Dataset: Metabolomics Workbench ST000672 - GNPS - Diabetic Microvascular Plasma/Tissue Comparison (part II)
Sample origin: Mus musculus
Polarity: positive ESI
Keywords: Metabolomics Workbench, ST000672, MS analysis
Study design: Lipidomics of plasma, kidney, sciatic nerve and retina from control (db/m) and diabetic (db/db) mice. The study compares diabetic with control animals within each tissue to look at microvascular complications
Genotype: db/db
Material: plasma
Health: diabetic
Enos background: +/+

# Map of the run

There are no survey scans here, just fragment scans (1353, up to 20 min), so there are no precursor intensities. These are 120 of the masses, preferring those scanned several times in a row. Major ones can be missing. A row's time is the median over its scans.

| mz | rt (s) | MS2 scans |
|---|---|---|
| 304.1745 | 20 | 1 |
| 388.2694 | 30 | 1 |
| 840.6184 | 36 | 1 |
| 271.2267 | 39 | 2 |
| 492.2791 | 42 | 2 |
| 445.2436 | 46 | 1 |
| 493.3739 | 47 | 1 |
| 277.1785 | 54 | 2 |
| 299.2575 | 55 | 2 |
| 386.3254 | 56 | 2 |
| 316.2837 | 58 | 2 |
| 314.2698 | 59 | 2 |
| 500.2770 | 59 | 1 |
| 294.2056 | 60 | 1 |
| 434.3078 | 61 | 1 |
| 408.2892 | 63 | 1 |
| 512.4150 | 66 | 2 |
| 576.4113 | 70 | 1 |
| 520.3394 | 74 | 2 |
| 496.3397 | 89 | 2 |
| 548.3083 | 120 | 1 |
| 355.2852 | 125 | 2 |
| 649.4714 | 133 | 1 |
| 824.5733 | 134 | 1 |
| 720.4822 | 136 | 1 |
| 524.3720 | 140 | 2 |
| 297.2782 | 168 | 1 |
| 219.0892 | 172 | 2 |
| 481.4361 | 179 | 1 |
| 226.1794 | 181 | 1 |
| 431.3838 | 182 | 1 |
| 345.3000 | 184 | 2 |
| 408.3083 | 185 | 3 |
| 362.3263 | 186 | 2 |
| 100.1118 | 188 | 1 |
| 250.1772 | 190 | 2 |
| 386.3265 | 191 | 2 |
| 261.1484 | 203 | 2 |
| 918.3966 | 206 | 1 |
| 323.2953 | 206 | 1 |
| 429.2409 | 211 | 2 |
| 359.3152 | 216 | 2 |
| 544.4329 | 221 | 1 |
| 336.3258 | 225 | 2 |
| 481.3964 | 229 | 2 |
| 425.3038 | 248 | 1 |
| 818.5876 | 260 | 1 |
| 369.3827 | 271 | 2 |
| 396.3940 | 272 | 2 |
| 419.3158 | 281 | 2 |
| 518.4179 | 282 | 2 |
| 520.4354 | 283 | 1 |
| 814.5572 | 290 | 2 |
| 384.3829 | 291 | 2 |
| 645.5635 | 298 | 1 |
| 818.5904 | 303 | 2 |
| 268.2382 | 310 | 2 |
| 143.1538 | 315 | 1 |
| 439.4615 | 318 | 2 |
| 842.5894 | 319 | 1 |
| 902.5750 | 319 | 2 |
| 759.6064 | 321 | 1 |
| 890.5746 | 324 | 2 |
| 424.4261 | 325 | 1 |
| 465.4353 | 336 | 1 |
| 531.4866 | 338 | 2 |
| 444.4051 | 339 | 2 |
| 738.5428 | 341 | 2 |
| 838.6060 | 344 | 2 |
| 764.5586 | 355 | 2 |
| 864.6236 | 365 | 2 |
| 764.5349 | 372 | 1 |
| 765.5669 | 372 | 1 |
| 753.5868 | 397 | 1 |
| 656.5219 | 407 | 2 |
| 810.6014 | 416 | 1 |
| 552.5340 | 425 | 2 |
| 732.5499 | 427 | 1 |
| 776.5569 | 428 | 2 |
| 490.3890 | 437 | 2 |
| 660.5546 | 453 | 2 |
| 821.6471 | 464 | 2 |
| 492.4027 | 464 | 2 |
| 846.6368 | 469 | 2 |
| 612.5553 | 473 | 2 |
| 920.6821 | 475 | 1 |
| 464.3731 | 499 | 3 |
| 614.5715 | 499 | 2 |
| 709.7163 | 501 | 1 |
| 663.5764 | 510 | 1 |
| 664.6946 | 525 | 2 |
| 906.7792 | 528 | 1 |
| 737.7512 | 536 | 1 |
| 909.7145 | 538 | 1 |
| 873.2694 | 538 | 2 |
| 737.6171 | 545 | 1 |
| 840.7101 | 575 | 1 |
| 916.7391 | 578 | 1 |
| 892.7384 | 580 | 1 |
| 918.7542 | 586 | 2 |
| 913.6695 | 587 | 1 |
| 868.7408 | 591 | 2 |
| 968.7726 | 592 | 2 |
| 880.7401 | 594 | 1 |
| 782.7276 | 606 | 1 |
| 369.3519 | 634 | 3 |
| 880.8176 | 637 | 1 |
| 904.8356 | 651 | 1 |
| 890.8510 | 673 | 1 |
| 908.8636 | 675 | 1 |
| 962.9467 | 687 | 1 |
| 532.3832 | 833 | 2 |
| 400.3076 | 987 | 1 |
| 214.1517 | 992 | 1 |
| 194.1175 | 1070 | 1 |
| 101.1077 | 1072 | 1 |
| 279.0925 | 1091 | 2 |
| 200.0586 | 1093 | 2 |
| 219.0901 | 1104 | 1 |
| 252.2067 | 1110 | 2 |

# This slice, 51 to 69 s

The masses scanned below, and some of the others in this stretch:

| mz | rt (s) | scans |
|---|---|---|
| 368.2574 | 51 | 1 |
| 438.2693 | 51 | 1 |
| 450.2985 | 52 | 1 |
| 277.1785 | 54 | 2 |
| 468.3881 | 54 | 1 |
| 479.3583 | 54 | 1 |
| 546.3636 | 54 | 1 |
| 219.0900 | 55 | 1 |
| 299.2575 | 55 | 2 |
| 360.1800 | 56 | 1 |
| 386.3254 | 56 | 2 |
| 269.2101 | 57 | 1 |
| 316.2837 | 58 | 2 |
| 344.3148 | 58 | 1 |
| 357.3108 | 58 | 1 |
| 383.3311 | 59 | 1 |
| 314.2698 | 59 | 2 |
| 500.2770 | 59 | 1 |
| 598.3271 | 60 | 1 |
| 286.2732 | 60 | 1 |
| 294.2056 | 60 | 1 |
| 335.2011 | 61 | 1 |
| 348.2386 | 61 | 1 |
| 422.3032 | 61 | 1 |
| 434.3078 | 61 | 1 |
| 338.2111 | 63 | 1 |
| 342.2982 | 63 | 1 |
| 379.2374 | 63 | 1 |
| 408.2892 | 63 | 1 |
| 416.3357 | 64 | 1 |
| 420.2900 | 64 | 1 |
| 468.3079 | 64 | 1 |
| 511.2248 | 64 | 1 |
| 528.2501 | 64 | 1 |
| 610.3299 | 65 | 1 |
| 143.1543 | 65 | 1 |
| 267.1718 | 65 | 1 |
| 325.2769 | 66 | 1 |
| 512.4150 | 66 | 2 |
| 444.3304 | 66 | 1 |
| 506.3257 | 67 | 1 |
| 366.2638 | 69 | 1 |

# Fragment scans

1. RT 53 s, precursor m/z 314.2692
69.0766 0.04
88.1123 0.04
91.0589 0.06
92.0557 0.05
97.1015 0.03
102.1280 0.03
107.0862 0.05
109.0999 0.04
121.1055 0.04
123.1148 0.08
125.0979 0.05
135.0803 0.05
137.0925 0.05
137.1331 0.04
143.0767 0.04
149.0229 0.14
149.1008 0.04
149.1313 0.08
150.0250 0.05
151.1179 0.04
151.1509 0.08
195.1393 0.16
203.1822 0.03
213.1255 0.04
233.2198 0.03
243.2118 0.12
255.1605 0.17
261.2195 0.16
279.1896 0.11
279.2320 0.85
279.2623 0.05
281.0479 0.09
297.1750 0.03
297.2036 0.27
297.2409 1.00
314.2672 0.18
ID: Best ion formula, uncertain: C18H36NO3+. This ion alone may not settle the call.

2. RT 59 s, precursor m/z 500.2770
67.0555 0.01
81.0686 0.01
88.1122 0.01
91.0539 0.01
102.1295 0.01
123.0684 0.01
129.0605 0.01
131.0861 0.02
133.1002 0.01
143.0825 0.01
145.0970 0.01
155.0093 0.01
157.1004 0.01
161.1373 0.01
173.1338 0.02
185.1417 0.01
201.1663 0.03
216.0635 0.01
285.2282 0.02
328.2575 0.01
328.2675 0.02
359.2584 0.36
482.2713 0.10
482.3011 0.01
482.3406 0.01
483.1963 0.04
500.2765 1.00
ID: lysophosphatidylethanolamine; LPE 20:5; C25H42NO7P; [M+H]+.
Peaks:
- m/z 500.2765 C25H43NO7P+ (precursor)
- m/z 359.2584 C23H35O3+ loss of C2H8NO4P
- m/z 173.1338 C13H17+
- m/z 131.0861 C10H11+

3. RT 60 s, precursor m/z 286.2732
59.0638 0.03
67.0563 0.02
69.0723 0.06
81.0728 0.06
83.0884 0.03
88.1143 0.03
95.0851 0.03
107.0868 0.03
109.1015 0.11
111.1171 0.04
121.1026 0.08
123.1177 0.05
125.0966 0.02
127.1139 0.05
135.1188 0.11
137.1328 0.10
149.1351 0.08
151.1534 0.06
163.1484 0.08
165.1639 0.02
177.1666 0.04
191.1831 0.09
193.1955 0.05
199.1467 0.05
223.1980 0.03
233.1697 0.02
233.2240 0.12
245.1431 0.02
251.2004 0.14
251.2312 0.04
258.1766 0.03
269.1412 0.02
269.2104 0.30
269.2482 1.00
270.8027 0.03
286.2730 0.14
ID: Neutral losses: NH3 to 269.2482. No formula scored well. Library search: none.

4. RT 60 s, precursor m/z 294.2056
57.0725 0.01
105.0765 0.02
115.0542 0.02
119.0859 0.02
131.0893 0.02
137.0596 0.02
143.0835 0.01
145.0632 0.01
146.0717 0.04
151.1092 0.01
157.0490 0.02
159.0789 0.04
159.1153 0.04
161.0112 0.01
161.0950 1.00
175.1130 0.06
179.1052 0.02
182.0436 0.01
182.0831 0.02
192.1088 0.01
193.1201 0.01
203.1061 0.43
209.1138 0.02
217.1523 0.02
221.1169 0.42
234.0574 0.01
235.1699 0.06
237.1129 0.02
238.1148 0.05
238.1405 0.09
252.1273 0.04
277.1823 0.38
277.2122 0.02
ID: The ion is C17H28NO3+. A better scan would help confirm this.

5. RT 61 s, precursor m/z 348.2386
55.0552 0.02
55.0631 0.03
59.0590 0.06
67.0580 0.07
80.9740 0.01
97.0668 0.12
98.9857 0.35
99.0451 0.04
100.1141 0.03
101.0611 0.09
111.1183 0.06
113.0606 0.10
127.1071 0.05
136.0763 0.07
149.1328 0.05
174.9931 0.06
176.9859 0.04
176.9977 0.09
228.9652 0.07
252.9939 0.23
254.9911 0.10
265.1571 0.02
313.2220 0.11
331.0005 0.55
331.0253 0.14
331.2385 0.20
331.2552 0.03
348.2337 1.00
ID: By mass alone: 136.0763 C8H10NO+, 113.0606 C6H9O2+, 99.0451 C5H7O2+. No formula scored well. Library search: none.

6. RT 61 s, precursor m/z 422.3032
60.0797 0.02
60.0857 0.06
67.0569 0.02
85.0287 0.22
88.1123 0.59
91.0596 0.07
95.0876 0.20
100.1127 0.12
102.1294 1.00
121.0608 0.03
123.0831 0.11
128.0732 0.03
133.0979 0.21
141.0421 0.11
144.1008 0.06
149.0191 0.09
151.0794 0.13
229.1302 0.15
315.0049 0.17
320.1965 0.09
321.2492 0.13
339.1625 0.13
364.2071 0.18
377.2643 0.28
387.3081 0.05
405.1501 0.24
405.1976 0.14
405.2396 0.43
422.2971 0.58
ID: By mass alone: 100.1127 C6H14N+, 88.1123 C5H14N+, 85.0287 C4H5O2+. No formula scored well. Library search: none.

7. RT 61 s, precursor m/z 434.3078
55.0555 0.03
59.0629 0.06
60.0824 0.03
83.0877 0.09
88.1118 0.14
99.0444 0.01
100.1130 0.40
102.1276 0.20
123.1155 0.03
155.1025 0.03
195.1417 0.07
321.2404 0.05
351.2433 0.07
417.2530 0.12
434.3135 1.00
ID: By mass alone: 102.1276 C6H16N+, 100.1130 C6H14N+, 88.1118 C5H14N+, 55.0555 C4H7+. No formula scored well. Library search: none.

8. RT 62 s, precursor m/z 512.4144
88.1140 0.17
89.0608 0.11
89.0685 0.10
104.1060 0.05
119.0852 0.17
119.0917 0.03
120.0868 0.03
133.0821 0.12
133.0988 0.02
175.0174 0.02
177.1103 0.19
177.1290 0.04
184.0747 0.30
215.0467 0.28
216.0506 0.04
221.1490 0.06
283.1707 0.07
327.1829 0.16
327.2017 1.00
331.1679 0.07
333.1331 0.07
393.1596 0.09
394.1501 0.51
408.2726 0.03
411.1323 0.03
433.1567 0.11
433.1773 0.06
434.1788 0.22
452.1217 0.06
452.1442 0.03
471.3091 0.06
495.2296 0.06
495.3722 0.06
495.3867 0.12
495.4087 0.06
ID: Best ion formula, uncertain: C26H58NO8+. A better scan would help confirm this.

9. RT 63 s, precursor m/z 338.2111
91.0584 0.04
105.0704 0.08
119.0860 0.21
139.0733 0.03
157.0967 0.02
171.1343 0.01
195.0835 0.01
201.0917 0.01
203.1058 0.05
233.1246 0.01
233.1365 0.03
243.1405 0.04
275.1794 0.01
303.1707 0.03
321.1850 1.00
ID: The ion is C22H28NO2+. Estimated probability 1.00.
Peaks:
- m/z 321.1850 C22H25O2+ loss of NH3
- m/z 203.1058 C13H15O2+ loss of C9H13N
- m/z 119.0860 C9H11+
- m/z 105.0704 C8H9+

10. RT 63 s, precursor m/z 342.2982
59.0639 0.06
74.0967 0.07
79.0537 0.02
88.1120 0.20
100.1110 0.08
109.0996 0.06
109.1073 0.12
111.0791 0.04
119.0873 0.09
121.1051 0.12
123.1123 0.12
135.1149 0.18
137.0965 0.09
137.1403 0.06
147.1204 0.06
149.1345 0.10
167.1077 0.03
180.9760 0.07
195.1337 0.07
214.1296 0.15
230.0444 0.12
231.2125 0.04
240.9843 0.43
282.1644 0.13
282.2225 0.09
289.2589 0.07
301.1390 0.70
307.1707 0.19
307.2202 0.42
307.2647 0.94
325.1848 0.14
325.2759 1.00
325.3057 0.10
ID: By mass alone: 88.1120 C5H14N+, 74.0967 C4H12N+. No formula scored well. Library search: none.

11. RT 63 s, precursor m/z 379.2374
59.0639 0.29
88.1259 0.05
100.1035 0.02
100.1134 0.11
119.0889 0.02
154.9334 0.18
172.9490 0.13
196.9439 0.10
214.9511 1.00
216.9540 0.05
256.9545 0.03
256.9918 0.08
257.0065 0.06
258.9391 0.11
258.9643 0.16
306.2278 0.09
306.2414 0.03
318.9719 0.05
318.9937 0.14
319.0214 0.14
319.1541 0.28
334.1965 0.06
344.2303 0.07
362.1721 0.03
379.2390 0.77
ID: The ion is C24H31N2O2+. This ion alone may not settle the call.

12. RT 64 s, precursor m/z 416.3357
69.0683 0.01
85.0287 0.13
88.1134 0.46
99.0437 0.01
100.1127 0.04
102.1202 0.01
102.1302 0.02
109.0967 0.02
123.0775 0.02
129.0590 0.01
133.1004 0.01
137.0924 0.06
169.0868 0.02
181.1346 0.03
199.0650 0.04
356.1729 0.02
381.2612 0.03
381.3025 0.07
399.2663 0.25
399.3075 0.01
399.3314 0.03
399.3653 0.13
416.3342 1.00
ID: By mass alone: 100.1127 C6H14N+, 85.0287 C4H5O2+. No formula scored well. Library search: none.

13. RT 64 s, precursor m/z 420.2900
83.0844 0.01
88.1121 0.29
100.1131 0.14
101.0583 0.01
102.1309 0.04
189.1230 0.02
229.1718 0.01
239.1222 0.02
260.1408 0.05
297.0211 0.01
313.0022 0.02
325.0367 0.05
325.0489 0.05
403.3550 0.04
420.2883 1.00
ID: By mass alone: 100.1131 C6H14N+, 88.1121 C5H14N+. No formula scored well. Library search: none.

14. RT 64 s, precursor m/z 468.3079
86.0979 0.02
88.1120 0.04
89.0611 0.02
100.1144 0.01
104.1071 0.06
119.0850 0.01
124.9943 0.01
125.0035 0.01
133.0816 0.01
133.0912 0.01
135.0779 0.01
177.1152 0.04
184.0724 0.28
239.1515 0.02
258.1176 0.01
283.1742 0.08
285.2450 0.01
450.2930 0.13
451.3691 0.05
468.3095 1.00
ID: Fragments are those of a lysophosphatidylcholine. Mass fits LPC 14:0, C22H46NO7P, as [M+H]+.
Peaks:
- m/z 468.3095 C22H47NO7P+ (precursor)
- m/z 184.0724 C5H15NO4P+
- m/z 177.1152 C11H15NO+•
- m/z 104.1071 C5H14NO+
- m/z 88.1120 C5H14N+

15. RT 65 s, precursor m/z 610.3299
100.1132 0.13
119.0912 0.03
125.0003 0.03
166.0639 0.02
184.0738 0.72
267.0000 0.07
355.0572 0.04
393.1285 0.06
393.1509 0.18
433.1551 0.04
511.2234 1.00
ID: By mass alone: 100.1132 C6H14N+. Formula candidates: C35H49NO6P+ 0.11. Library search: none.

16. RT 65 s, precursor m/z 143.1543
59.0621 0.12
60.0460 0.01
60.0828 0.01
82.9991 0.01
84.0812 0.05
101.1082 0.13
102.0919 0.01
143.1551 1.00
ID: Ion C8H19N2+, likely [M+H]+ of C8H18N2; structure open. Estimated probability 0.87. Likely class: Organonitrogen compounds.
Peaks:
- m/z 143.1551 C8H19N2+ (precursor)
- m/z 101.1082 C5H13N2+ loss of C3H6
- m/z 84.0812 C5H10N+ loss of C3H9N
Candidates for C8H18N2 [M+H]+, with the chance of each:
- 6% N,N'-di(propan-2-yl)ethene-1,2-diamine, CC(C)NC=CNC(C)C
- 6% N,N'-di(propan-2-yl)ethanimidamide, CC(=NC(C)C)NC(C)C
- 88% other

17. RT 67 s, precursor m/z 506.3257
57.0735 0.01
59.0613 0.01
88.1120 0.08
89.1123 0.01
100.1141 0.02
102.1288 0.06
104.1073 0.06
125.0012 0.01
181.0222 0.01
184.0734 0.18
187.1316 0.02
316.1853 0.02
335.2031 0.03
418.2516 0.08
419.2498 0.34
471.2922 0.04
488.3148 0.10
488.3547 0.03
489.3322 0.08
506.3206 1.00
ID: LPC 17:2, C25H48NO7P, [M+H]+; lysophosphatidylcholine by its class-specific fragments.
Peaks:
- m/z 506.3206 C25H49NO7P+ (precursor)
- m/z 488.3148 C25H47NO6P+ loss of H2O
- m/z 418.2516 C24H37NO3P+
- m/z 184.0734 C5H15NO4P+
- m/z 104.1073 C5H14NO+
- m/z 102.1288 C6H16N+
- m/z 88.1120 C5H14N+

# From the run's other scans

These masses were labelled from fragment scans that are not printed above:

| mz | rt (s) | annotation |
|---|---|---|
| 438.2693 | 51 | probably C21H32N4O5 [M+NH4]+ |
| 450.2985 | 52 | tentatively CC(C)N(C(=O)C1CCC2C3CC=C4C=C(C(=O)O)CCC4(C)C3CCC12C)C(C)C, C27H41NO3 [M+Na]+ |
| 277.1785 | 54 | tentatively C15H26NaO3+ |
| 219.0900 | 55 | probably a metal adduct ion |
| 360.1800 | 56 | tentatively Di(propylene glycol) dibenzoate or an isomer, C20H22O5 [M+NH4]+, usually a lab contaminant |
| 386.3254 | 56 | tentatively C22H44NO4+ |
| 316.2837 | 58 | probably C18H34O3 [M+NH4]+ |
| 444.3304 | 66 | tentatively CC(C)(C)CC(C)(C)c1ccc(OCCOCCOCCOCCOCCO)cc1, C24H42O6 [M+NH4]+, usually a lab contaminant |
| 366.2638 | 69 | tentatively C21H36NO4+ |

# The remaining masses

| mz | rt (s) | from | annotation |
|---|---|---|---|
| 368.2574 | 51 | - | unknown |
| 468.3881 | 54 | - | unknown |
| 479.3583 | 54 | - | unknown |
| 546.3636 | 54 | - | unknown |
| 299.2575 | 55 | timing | probably [M+H]+ of the molecule that gives 316.2837 (C18H34O3) |
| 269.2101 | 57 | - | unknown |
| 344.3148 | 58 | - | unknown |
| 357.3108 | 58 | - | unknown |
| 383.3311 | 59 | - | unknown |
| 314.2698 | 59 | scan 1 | tentatively C18H36NO3+ |
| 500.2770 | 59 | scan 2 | LPE 20:5, C25H42NO7P [M+H]+ |
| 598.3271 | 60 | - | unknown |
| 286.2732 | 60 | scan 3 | unknown |
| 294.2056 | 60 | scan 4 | probably C17H28NO3+ |
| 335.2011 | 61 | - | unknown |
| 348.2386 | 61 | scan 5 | unknown |
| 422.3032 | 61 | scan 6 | unknown |
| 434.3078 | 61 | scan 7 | unknown |
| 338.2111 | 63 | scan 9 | C22H28NO2+ |
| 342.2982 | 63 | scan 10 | unknown |
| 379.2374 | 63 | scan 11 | probably C24H31N2O2+ |
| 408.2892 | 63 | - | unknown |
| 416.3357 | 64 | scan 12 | unknown |
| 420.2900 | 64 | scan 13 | unknown |
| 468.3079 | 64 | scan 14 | LPC 14:0, C22H46NO7P [M+H]+ |
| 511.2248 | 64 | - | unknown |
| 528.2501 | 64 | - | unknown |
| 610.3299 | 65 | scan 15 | unknown |
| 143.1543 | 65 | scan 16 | probably C8H18N2 [M+H]+ |
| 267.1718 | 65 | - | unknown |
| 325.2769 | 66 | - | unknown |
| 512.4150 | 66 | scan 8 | tentatively C26H58NO8+ |
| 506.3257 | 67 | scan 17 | LPC 17:2, C25H48NO7P [M+H]+ |

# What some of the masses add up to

- At 58 s, 2 masses probably come from one molecule, C18H34O3: 316.2837 [M+NH4]+ and 299.2575 [M+H]+.